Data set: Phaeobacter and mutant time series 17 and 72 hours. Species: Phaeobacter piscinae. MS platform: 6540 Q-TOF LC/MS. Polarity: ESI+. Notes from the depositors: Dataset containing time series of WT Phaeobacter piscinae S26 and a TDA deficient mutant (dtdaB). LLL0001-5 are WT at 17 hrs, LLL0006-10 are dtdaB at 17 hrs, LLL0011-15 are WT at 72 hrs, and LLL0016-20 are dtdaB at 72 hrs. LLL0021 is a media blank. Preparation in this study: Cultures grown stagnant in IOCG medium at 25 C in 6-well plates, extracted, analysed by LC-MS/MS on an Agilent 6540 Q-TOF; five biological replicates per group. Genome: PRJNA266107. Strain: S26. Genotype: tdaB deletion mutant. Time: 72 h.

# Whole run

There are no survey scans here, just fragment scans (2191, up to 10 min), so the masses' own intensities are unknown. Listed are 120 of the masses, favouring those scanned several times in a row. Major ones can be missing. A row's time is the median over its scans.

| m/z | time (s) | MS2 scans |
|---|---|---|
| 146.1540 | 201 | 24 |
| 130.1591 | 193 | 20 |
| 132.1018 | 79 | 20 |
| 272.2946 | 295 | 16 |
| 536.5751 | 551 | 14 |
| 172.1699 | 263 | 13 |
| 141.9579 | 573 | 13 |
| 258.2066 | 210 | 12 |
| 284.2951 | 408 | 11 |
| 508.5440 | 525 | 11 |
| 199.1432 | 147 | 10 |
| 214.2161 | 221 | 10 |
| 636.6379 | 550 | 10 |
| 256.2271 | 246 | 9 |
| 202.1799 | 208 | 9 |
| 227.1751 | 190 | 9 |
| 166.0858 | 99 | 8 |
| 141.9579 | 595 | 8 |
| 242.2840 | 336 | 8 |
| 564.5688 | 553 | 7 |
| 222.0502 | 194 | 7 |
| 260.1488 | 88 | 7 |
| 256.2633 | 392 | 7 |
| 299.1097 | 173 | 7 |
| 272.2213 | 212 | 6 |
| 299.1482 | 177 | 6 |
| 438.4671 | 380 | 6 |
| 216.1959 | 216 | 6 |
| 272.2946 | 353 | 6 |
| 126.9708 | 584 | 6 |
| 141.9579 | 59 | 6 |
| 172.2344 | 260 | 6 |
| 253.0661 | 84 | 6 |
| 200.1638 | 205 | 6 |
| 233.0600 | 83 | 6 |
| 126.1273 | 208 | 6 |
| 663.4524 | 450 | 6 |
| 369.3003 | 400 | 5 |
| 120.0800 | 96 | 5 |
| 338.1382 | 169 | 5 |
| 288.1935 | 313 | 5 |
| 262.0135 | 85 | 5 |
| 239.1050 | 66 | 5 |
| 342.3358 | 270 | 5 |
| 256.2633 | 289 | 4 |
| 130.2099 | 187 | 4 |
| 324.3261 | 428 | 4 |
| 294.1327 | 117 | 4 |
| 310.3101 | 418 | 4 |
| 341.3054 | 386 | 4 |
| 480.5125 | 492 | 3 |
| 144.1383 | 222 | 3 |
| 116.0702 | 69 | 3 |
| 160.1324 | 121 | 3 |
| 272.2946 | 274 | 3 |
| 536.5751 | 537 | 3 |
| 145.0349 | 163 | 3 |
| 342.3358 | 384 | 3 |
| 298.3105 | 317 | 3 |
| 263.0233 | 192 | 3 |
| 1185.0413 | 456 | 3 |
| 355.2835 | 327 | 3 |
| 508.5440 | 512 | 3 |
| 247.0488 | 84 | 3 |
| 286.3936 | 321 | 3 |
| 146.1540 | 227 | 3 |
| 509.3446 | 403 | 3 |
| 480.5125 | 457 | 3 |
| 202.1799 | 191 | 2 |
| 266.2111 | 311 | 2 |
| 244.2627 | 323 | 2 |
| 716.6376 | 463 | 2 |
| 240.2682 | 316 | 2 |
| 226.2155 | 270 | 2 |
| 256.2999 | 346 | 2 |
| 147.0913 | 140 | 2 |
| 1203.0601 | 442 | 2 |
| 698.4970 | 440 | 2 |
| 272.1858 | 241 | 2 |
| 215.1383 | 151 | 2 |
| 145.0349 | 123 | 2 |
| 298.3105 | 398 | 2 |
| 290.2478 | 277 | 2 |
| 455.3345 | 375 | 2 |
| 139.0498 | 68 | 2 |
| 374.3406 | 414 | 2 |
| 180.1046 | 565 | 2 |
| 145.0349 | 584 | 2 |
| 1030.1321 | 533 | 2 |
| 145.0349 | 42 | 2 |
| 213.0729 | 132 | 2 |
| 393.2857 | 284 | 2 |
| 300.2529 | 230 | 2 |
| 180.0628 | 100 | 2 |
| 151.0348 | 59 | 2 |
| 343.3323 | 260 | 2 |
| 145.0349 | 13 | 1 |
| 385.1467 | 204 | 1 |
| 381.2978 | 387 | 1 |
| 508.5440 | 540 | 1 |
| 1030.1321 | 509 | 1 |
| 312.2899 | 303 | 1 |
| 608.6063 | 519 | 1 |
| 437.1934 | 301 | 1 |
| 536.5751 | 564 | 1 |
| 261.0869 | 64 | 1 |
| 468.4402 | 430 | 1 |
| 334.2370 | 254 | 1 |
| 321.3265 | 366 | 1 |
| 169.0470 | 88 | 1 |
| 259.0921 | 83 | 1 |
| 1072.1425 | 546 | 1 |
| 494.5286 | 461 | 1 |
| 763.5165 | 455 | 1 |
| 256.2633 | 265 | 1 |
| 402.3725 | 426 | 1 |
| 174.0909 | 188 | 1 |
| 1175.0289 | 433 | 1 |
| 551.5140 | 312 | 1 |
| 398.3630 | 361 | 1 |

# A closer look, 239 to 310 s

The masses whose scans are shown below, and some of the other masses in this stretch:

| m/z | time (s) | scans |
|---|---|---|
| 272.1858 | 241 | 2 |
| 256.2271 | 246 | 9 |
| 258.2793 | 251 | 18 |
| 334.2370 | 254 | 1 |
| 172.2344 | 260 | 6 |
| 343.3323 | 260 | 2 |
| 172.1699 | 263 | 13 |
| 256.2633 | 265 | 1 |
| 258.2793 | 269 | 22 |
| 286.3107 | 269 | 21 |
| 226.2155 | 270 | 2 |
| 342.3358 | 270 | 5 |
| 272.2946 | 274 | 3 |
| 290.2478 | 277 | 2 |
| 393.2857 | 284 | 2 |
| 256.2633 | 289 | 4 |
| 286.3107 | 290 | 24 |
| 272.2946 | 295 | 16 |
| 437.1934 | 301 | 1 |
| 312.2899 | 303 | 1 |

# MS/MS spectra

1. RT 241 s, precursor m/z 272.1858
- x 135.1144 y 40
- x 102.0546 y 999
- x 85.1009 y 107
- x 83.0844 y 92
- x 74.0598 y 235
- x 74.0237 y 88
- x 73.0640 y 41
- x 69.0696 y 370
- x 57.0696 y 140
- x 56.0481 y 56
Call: Level 3: C14H25NO4 | [M+H]+ | 3-hydroxy-C10-homoserine lactone or isomer | CCCCCCCC(O)CC(=O)NC1CCOC1=O.
Peak formulas, by exact mass:
  m/z 57.0696 C4H9+
  m/z 69.0696 C5H9+
  m/z 74.0237 C2H4NO2+ (loss of C12H22O2)
  m/z 74.0598 C3H8NO+ (loss of C11H18O3)
  m/z 83.0844 C6H11+ (loss of C8H15NO4)
  m/z 102.0546 C4H8NO2+ (loss of C10H18O2)

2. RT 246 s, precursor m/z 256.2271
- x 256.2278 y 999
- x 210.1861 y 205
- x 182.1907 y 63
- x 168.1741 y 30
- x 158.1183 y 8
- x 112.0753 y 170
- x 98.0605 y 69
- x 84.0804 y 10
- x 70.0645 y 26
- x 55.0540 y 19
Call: Likely formula C15H29NO2 ([M+H]+, ion C15H30NO2+). (p = 0.99).
Structure candidates for C15H29NO2 [M+H]+, most likely first:
  0.07 CCCCCCCCNC(=CC(=O)OCC)CC (in silico)
  0.03 CCCCCCCCNC(C)=C(C)C(=O)OCC (in silico)
  0.90 not listed
Peak formulas, by exact mass:
  m/z 55.0540 C4H7+
  m/z 70.0645 C4H8N+ (loss of C11H22O2)
  m/z 84.0804 C5H10N+ (loss of C10H20O2)
  m/z 98.0605 C5H8NO+ (loss of C10H22O)
  m/z 112.0753 C6H10NO+ (loss of C9H20O)
  m/z 168.1741 C11H22N+ (loss of C4H8O2)
  m/z 182.1907 C12H24N+ (loss of C3H6O2)
  m/z 210.1861 C13H24NO+ (loss of C2H6O)
  m/z 256.2278 C15H30NO2+ (precursor)

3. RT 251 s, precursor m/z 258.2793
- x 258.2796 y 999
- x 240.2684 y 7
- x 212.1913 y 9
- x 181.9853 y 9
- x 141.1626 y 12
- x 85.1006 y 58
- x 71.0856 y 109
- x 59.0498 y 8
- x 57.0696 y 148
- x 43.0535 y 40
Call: Ion formula probably C16H36NO+. (p = 0.83).
Peak formulas, by exact mass:
  m/z 43.0535 C3H7+
  m/z 57.0696 C4H9+
  m/z 59.0498 C3H7O+ (loss of C13H29N)
  m/z 71.0856 C5H11+ (loss of C11H25NO)
  m/z 85.1006 C6H13+ (loss of C10H23NO)
  m/z 141.1626 C10H21+ (loss of C6H15NO)
  m/z 240.2684 C16H34N+ (loss of H2O)
  m/z 258.2796 C16H36NO+ (precursor)

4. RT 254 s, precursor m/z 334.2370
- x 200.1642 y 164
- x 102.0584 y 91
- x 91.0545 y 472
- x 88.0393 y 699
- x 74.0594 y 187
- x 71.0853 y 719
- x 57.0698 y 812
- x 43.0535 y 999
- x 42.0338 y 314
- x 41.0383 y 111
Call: Likely formula C20H31NO3 ([M+H]+, ion C20H32NO3+). (p = 0.98).
Peak formulas, by exact mass:
  m/z 41.0383 C3H5+
  m/z 42.0338 C2H4N+
  m/z 43.0535 C3H7+
  m/z 57.0698 C4H9+
  m/z 71.0853 C5H11+
  m/z 74.0594 C3H8NO+
  m/z 88.0393 C3H6NO2+
  m/z 91.0545 C7H7+
  m/z 200.1642 C11H22NO2+ (loss of C9H10O)

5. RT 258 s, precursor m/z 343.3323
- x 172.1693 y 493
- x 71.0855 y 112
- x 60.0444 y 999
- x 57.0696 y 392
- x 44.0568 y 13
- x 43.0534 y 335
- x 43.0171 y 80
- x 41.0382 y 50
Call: Ion formula C20H43N2O2+; adduct and structure open. (p = 1.00). Likely class: Carboxylic acids and derivatives.
Peak formulas, by exact mass:
  m/z 41.0382 C3H5+
  m/z 43.0171 C2H3O+
  m/z 43.0534 C3H7+
  m/z 57.0696 C4H9+
  m/z 60.0444 C2H6NO+
  m/z 71.0855 C5H11+
  m/z 172.1693 C10H22NO+ (loss of C10H21NO)

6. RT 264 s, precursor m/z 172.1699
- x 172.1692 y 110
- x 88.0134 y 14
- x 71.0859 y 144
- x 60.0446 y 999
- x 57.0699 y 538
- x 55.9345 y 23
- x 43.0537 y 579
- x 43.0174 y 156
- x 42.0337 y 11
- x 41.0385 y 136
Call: Likely formula C10H21NO ([M+H]+, ion C10H22NO+). (p = 0.99).
Structure candidates for C10H21NO [M+H]+, most likely first:
  0.33 N-octylacetamide, CCCCCCCCNC(C)=O
  0.04 N-(6-methylheptyl)acetamide, CC(=O)NCCCCCC(C)C
  0.63 not listed
Peak formulas, by exact mass:
  m/z 41.0385 C3H5+ (loss of C7H17NO)
  m/z 43.0174 C2H3O+ (loss of C8H19N)
  m/z 43.0537 C3H7+ (loss of C7H15NO)
  m/z 57.0699 C4H9+ (loss of C6H13NO)
  m/z 60.0446 C2H6NO+ (loss of C8H16)
  m/z 71.0859 C5H11+ (loss of C5H11NO)
  m/z 172.1692 C10H22NO+ (precursor)

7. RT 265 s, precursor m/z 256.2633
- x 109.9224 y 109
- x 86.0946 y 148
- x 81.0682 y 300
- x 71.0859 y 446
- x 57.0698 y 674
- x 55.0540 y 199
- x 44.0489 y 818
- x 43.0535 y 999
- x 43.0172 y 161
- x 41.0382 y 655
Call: Likely formula C16H33NO ([M+H]+, ion C16H34NO+). (p = 0.93).
Peak formulas, by exact mass:
  m/z 41.0382 C3H5+
  m/z 43.0172 C2H3O+
  m/z 43.0535 C3H7+
  m/z 44.0489 C2H6N+
  m/z 55.0540 C4H7+
  m/z 57.0698 C4H9+ (loss of C12H25NO)
  m/z 71.0859 C5H11+ (loss of C11H23NO)

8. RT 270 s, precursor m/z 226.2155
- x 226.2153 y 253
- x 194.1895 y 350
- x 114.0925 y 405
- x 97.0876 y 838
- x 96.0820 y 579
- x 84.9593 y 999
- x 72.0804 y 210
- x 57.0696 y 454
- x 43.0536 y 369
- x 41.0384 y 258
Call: Ion formula C14H28NO+; adduct and structure open. (p = 1.00).
Peak formulas, by exact mass:
  m/z 41.0384 C3H5+ (loss of C11H23NO)
  m/z 43.0536 C3H7+ (loss of C11H21NO)
  m/z 57.0696 C4H9+ (loss of C10H19NO)
  m/z 72.0804 C4H10N+ (loss of C10H18O)
  m/z 194.1895 C13H24N+ (loss of CH4O)
  m/z 226.2153 C14H28NO+ (precursor)

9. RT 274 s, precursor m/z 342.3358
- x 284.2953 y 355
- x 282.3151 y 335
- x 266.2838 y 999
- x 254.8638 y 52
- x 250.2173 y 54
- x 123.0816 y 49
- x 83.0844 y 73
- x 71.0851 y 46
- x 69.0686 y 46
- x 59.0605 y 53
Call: Likely formula C21H43NO2 ([M+H]+, ion C21H44NO2+). (p = 0.93).
Peak formulas, by exact mass:
  m/z 71.0851 C5H11+
  m/z 83.0844 C6H11+
  m/z 266.2838 C18H36N+ (loss of C3H8O2)
  m/z 282.3151 C19H40N+ (loss of C2H4O2)
  m/z 284.2953 C18H38NO+ (loss of C3H6O)

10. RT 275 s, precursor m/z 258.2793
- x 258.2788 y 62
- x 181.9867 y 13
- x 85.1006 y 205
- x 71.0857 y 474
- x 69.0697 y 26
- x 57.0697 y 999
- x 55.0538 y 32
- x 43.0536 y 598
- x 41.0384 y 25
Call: Ion formula C16H36NO+; adduct and structure open. (p = 0.99).
Peak formulas, by exact mass:
  m/z 43.0536 C3H7+
  m/z 57.0697 C4H9+
  m/z 71.0857 C5H11+ (loss of C11H25NO)
  m/z 85.1006 C6H13+ (loss of C10H23NO)
  m/z 258.2788 C16H36NO+ (precursor)

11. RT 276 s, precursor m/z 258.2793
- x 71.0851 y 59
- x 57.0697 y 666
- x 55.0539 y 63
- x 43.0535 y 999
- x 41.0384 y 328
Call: Ion formula C16H36NO+; adduct and structure open. (p = 0.96).
Peak formulas, by exact mass:
  m/z 41.0384 C3H5+
  m/z 43.0535 C3H7+
  m/z 55.0539 C4H7+
  m/z 57.0697 C4H9+
  m/z 71.0851 C5H11+ (loss of C11H25NO)

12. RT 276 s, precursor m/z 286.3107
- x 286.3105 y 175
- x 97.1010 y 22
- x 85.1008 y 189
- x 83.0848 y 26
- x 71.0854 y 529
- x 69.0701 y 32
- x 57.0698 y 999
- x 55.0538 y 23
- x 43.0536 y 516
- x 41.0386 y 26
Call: Ion formula C18H40NO+; adduct and structure open. (p = 1.00).
Peak formulas, by exact mass:
  m/z 43.0536 C3H7+
  m/z 57.0698 C4H9+
  m/z 71.0854 C5H11+
  m/z 85.1008 C6H13+
  m/z 286.3105 C18H40NO+ (precursor)

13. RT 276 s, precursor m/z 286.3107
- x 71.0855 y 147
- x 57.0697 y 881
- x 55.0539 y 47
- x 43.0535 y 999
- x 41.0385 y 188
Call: Ion formula C18H40NO+; adduct and structure open. (p = 0.93).
Peak formulas, by exact mass:
  m/z 41.0385 C3H5+
  m/z 43.0535 C3H7+
  m/z 55.0539 C4H7+
  m/z 57.0697 C4H9+
  m/z 71.0855 C5H11+

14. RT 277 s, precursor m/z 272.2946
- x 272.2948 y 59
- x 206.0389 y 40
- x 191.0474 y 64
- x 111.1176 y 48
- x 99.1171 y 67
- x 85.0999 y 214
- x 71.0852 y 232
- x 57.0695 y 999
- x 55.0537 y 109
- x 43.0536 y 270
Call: Ion formula C17H38NO+; adduct and structure open. (p = 1.00).
Peak formulas, by exact mass:
  m/z 43.0536 C3H7+
  m/z 55.0537 C4H7+
  m/z 57.0695 C4H9+
  m/z 71.0852 C5H11+
  m/z 99.1171 C7H15+ (loss of C10H23NO)
  m/z 111.1176 C8H15+
  m/z 272.2948 C17H38NO+ (precursor)

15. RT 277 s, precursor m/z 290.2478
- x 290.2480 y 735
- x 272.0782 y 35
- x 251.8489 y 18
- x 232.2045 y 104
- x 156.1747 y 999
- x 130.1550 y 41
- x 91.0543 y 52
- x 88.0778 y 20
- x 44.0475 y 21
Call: Likely formula C19H31NO ([M+H]+, ion C19H32NO+). (p = 0.88).
Peak formulas, by exact mass:
  m/z 91.0543 C7H7+ (loss of C12H25NO)
  m/z 156.1747 C10H22N+ (loss of C9H10O)
  m/z 232.2045 C16H26N+ (loss of C3H6O)
  m/z 290.2480 C19H32NO+ (precursor)

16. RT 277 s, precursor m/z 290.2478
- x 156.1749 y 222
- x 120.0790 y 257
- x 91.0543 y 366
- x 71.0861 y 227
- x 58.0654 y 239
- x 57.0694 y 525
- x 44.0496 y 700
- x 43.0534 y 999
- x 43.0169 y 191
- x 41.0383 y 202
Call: Ion formula probably C19H32NO+. (p = 0.79).
Peak formulas, by exact mass:
  m/z 41.0383 C3H5+
  m/z 43.0169 C2H3O+
  m/z 43.0534 C3H7+
  m/z 44.0496 C2H6N+
  m/z 57.0694 C4H9+
  m/z 58.0654 C3H8N+
  m/z 71.0861 C5H11+
  m/z 91.0543 C7H7+ (loss of C12H25NO)
  m/z 156.1749 C10H22N+ (loss of C9H10O)

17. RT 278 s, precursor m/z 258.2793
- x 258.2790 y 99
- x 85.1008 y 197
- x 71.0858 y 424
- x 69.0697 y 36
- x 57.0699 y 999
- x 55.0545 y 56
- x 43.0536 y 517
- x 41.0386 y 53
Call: Ion formula C16H36NO+; adduct and structure open. (p = 0.99).
Peak formulas, by exact mass:
  m/z 41.0386 C3H5+
  m/z 43.0536 C3H7+
  m/z 55.0545 C4H7+
  m/z 57.0699 C4H9+
  m/z 71.0858 C5H11+ (loss of C11H25NO)
  m/z 85.1008 C6H13+ (loss of C10H23NO)
  m/z 258.2790 C16H36NO+ (precursor)

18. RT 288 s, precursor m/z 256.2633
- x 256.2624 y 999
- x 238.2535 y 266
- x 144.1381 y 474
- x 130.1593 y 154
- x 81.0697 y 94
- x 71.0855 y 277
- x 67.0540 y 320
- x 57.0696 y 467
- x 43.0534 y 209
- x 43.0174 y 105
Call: Likely formula C16H33NO ([M+H]+, ion C16H34NO+). (p = 0.95).
Peak formulas, by exact mass:
  m/z 43.0174 C2H3O+
  m/z 43.0534 C3H7+
  m/z 57.0696 C4H9+ (loss of C12H25NO)
  m/z 67.0540 C5H7+
  m/z 71.0855 C5H11+ (loss of C11H23NO)
  m/z 81.0697 C6H9+
  m/z 130.1593 C8H20N+ (loss of C8H14O)
  m/z 144.1381 C8H18NO+ (loss of C8H16)
  m/z 238.2535 C16H32N+ (loss of H2O)
  m/z 256.2624 C16H34NO+ (precursor)

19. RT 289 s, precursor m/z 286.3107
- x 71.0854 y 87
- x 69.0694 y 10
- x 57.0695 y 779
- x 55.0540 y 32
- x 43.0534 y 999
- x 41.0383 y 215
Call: Ion formula C18H40NO+; adduct and structure open. (p = 0.93).
Peak formulas, by exact mass:
  m/z 41.0383 C3H5+
  m/z 43.0534 C3H7+
  m/z 57.0695 C4H9+
  m/z 71.0854 C5H11+

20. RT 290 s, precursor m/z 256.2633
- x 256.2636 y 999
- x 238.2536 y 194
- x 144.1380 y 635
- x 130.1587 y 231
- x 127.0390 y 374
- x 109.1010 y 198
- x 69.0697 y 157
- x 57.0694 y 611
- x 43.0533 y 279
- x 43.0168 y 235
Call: Likely formula C16H33NO ([M+H]+, ion C16H34NO+). (p = 0.94).
Peak formulas, by exact mass:
  m/z 43.0168 C2H3O+
  m/z 43.0533 C3H7+
  m/z 57.0694 C4H9+ (loss of C12H25NO)
  m/z 69.0697 C5H9+ (loss of C11H25NO)
  m/z 109.1010 C8H13+
  m/z 130.1587 C8H20N+ (loss of C8H14O)
  m/z 144.1380 C8H18NO+ (loss of C8H16)
  m/z 238.2536 C16H32N+ (loss of H2O)
  m/z 256.2636 C16H34NO+ (precursor)

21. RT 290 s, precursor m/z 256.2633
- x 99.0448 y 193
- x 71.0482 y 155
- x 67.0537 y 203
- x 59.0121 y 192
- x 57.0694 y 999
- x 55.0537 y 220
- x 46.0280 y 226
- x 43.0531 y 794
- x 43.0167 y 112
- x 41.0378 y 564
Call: Likely formula C16H33NO ([M+H]+, ion C16H34NO+). (p = 0.95).
Peak formulas, by exact mass:
  m/z 41.0378 C3H5+
  m/z 43.0167 C2H3O+
  m/z 43.0531 C3H7+
  m/z 46.0280 CH4NO+
  m/z 55.0537 C4H7+
  m/z 57.0694 C4H9+ (loss of C12H25NO)
  m/z 67.0537 C5H7+
  m/z 71.0482 C4H7O+ (loss of C12H27N)

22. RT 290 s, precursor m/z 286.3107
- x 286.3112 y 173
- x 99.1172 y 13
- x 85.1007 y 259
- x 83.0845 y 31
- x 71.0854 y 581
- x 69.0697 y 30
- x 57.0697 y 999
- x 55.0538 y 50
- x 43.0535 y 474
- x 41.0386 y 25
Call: Ion formula C18H40NO+; adduct and structure open. (p = 1.00).
Peak formulas, by exact mass:
  m/z 43.0535 C3H7+
  m/z 55.0538 C4H7+
  m/z 57.0697 C4H9+
  m/z 71.0854 C5H11+
  m/z 85.1007 C6H13+
  m/z 286.3112 C18H40NO+ (precursor)

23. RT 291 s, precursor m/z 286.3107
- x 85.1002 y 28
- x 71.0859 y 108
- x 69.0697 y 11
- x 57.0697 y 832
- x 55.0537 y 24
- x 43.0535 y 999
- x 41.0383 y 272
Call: Ion formula C18H40NO+; adduct and structure open. (p = 0.93).
Peak formulas, by exact mass:
  m/z 41.0383 C3H5+
  m/z 43.0535 C3H7+
  m/z 57.0697 C4H9+
  m/z 71.0859 C5H11+

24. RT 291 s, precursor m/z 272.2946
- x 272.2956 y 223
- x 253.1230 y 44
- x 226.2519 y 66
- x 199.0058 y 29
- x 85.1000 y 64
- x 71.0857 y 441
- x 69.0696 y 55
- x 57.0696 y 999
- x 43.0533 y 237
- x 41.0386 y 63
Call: Ion formula C17H38NO+; adduct and structure open. (p = 1.00).
Peak formulas, by exact mass:
  m/z 41.0386 C3H5+
  m/z 43.0533 C3H7+
  m/z 57.0696 C4H9+
  m/z 69.0696 C5H9+
  m/z 71.0857 C5H11+
  m/z 85.1000 C6H13+ (loss of C11H25NO)
  m/z 226.2519 C15H32N+ (loss of C2H6O)
  m/z 272.2956 C17H38NO+ (precursor)

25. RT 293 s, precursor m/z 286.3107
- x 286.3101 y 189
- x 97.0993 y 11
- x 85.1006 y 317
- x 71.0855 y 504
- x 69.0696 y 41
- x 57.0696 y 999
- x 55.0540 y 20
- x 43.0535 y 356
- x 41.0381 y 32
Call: Ion formula C18H40NO+; adduct and structure open. (p = 1.00).
Peak formulas, by exact mass:
  m/z 43.0535 C3H7+
  m/z 57.0696 C4H9+
  m/z 69.0696 C5H9+
  m/z 71.0855 C5H11+
  m/z 85.1006 C6H13+
  m/z 286.3101 C18H40NO+ (precursor)

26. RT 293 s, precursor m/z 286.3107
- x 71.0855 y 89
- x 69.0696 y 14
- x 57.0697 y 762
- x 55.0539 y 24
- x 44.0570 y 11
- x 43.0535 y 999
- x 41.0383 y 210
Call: Ion formula C18H40NO+; adduct and structure open. (p = 0.93).
Peak formulas, by exact mass:
  m/z 41.0383 C3H5+
  m/z 43.0535 C3H7+
  m/z 57.0697 C4H9+
  m/z 71.0855 C5H11+

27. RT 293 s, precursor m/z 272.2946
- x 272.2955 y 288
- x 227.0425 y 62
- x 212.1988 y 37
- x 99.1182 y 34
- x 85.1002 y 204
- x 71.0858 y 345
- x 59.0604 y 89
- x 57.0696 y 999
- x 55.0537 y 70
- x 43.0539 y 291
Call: Ion formula C17H38NO+; adduct and structure open. (p = 1.00).
Peak formulas, by exact mass:
  m/z 43.0539 C3H7+
  m/z 55.0537 C4H7+
  m/z 57.0696 C4H9+
  m/z 71.0858 C5H11+
  m/z 85.1002 C6H13+ (loss of C11H25NO)
  m/z 272.2955 C17H38NO+ (precursor)

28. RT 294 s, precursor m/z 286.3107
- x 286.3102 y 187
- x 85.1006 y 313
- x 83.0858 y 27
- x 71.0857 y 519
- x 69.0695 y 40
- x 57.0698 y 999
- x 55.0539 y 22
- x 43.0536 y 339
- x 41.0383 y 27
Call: Ion formula C18H40NO+; adduct and structure open. (p = 1.00).
Peak formulas, by exact mass:
  m/z 43.0536 C3H7+
  m/z 57.0698 C4H9+
  m/z 71.0857 C5H11+
  m/z 85.1006 C6H13+
  m/z 286.3102 C18H40NO+ (precursor)

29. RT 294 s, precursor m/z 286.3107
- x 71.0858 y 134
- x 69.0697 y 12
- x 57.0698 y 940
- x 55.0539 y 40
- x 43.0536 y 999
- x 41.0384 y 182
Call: Ion formula C18H40NO+; adduct and structure open. (p = 0.93).
Peak formulas, by exact mass:
  m/z 41.0384 C3H5+
  m/z 43.0536 C3H7+
  m/z 57.0698 C4H9+
  m/z 71.0858 C5H11+

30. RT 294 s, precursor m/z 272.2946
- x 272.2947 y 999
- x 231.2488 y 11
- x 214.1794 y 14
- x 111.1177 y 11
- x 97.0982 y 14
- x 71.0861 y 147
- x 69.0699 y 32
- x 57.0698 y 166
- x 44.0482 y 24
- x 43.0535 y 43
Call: Ion formula C17H38NO+; adduct and structure open. (p = 1.00).
Peak formulas, by exact mass:
  m/z 43.0535 C3H7+
  m/z 57.0698 C4H9+
  m/z 69.0699 C5H9+
  m/z 71.0861 C5H11+
  m/z 111.1177 C8H15+
  m/z 272.2947 C17H38NO+ (precursor)

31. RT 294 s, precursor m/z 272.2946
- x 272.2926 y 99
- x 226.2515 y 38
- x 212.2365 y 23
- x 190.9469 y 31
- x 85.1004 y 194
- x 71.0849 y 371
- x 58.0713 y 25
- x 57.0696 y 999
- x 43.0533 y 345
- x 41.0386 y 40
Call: Ion formula C17H38NO+; adduct and structure open. (p = 1.00).
Peak formulas, by exact mass:
  m/z 41.0386 C3H5+
  m/z 43.0533 C3H7+
  m/z 57.0696 C4H9+
  m/z 71.0849 C5H11+
  m/z 85.1004 C6H13+ (loss of C11H25NO)
  m/z 272.2926 C17H38NO+ (precursor)

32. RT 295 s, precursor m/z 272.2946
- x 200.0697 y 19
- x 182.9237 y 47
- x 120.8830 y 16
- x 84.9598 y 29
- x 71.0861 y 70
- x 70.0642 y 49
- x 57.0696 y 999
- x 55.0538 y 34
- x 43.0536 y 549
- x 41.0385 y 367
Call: Ion formula C17H38NO+; adduct and structure open. (p = 1.00).
Peak formulas, by exact mass:
  m/z 41.0385 C3H5+
  m/z 43.0536 C3H7+
  m/z 57.0696 C4H9+
  m/z 70.0642 C4H8N+
  m/z 71.0861 C5H11+

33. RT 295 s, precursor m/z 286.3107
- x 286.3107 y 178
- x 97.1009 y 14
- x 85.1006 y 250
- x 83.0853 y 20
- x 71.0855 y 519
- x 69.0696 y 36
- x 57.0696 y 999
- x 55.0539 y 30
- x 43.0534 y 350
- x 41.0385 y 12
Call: Ion formula C18H40NO+; adduct and structure open. (p = 1.00).
Peak formulas, by exact mass:
  m/z 43.0534 C3H7+
  m/z 57.0696 C4H9+
  m/z 71.0855 C5H11+
  m/z 85.1006 C6H13+
  m/z 286.3107 C18H40NO+ (precursor)

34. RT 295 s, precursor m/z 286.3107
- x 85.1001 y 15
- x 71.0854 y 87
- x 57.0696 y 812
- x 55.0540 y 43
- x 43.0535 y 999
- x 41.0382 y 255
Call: Ion formula C18H40NO+; adduct and structure open. (p = 0.93).
Peak formulas, by exact mass:
  m/z 41.0382 C3H5+
  m/z 43.0535 C3H7+
  m/z 55.0540 C4H7+
  m/z 57.0696 C4H9+
  m/z 71.0854 C5H11+

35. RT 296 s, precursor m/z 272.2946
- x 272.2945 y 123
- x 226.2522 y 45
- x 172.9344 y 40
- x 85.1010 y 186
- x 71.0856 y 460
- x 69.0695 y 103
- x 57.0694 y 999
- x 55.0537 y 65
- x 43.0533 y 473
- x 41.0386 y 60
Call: Ion formula C17H38NO+; adduct and structure open. (p = 1.00).
Peak formulas, by exact mass:
  m/z 41.0386 C3H5+
  m/z 43.0533 C3H7+
  m/z 55.0537 C4H7+
  m/z 57.0694 C4H9+
  m/z 69.0695 C5H9+
  m/z 71.0856 C5H11+
  m/z 85.1010 C6H13+ (loss of C11H25NO)
  m/z 226.2522 C15H32N+ (loss of C2H6O)
  m/z 272.2945 C17H38NO+ (precursor)

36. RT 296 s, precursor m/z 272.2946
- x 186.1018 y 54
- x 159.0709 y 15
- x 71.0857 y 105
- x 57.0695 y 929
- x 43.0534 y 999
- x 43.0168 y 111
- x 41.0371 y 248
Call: Ion formula C17H38NO+; adduct and structure open. (p = 0.98).
Peak formulas, by exact mass:
  m/z 43.0168 C2H3O+
  m/z 43.0534 C3H7+
  m/z 57.0695 C4H9+
  m/z 71.0857 C5H11+

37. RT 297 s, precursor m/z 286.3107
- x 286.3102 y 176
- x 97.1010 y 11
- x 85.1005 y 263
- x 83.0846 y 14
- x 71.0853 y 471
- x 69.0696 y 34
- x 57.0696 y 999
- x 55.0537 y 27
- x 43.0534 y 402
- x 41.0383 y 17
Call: Ion formula C18H40NO+; adduct and structure open. (p = 1.00).
Peak formulas, by exact mass:
  m/z 43.0534 C3H7+
  m/z 57.0696 C4H9+
  m/z 71.0853 C5H11+
  m/z 85.1005 C6H13+
  m/z 286.3102 C18H40NO+ (precursor)

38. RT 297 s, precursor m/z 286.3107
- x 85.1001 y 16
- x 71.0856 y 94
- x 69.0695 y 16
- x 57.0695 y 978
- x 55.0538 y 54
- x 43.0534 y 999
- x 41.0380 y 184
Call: Ion formula C18H40NO+; adduct and structure open. (p = 0.93).
Peak formulas, by exact mass:
  m/z 41.0380 C3H5+
  m/z 43.0534 C3H7+
  m/z 55.0538 C4H7+
  m/z 57.0695 C4H9+
  m/z 71.0856 C5H11+

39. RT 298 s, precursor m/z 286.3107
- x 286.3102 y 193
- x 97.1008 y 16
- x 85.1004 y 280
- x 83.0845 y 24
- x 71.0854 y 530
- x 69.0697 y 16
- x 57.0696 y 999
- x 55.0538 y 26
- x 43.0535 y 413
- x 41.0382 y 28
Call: Ion formula C18H40NO+; adduct and structure open. (p = 1.00).
Peak formulas, by exact mass:
  m/z 43.0535 C3H7+
  m/z 57.0696 C4H9+
  m/z 71.0854 C5H11+
  m/z 85.1004 C6H13+
  m/z 286.3102 C18H40NO+ (precursor)

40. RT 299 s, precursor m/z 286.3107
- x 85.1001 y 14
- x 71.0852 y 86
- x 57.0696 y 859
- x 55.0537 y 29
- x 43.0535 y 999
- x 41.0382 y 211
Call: Ion formula C18H40NO+; adduct and structure open. (p = 0.93).
Peak formulas, by exact mass:
  m/z 41.0382 C3H5+
  m/z 43.0535 C3H7+
  m/z 57.0696 C4H9+
  m/z 71.0852 C5H11+

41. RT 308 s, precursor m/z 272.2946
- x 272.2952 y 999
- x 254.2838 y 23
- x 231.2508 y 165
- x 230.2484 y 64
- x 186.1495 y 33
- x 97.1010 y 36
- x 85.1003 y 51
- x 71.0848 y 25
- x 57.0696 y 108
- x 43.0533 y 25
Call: Likely formula C17H37NO ([M+H]+, ion C17H38NO+). A better scan would help confirm this. (p = 0.89).
Structure candidates for C17H37NO [M+H]+, most likely first:
  0.10 CCCCCCCCCCCCCCCCCON (in silico)
  0.10 N-heptadecylhydroxylamine, CCCCCCCCCCCCCCCCCNO
  0.03 N-heptadecan-2-ylhydroxylamine, CCCCCCCCCCCCCCCC(C)NO
  0.77 not listed
Peak formulas, by exact mass:
  m/z 43.0533 C3H7+
  m/z 57.0696 C4H9+
  m/z 71.0848 C5H11+
  m/z 85.1003 C6H13+ (loss of C11H25NO)
  m/z 97.1010 C7H13+
  m/z 230.2484 C14H32NO+ (loss of C3H6)
  m/z 254.2838 C17H36N+ (loss of H2O)
  m/z 272.2952 C17H38NO+ (precursor)

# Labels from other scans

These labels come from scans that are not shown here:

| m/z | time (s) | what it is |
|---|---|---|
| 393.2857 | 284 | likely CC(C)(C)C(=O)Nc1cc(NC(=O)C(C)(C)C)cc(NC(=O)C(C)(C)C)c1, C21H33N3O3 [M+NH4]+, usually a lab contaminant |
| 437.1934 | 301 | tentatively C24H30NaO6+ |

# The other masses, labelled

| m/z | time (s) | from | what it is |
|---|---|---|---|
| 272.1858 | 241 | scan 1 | tentatively 3-hydroxy-C10-homoserine lactone or an isomer, C14H25NO4 [M+H]+ |
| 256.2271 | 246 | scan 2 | probably C15H29NO2 [M+H]+ |
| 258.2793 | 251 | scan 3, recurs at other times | tentatively C16H36NO+ (perhaps background, or a peak's tail) |
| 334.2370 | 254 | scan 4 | probably C20H31NO3 [M+H]+ |
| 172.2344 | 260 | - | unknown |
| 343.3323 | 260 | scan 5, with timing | probably [2M+H]+ of the molecule that gives 172.1699 (C10H21NO) |
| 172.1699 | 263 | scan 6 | probably C10H21NO [M+H]+ |
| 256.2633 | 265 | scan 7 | probably C16H33NO [M+H]+ |
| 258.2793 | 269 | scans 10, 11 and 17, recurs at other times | C16H36NO+ (perhaps background, or a peak's tail) |
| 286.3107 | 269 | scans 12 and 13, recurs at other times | C18H40NO+ (perhaps background, or a peak's tail) |
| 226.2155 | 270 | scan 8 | C14H28NO+ |
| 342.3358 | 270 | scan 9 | probably C21H43NO2 [M+H]+ |
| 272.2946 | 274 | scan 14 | C17H38NO+ |
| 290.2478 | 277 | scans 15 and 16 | probably C19H31NO [M+H]+ |
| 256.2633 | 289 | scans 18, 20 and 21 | probably C16H33NO [M+H]+ |
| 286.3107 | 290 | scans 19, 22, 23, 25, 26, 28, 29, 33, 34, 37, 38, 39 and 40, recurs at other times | C18H40NO+ (perhaps background, or a peak's tail) |
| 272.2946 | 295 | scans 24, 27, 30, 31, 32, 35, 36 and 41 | probably C17H37NO [M+H]+ |
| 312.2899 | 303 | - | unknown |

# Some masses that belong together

- At 263 s, 2 masses probably come from one molecule, C10H21NO: 172.1699 [M+H]+ and 343.3323 [2M+H]+.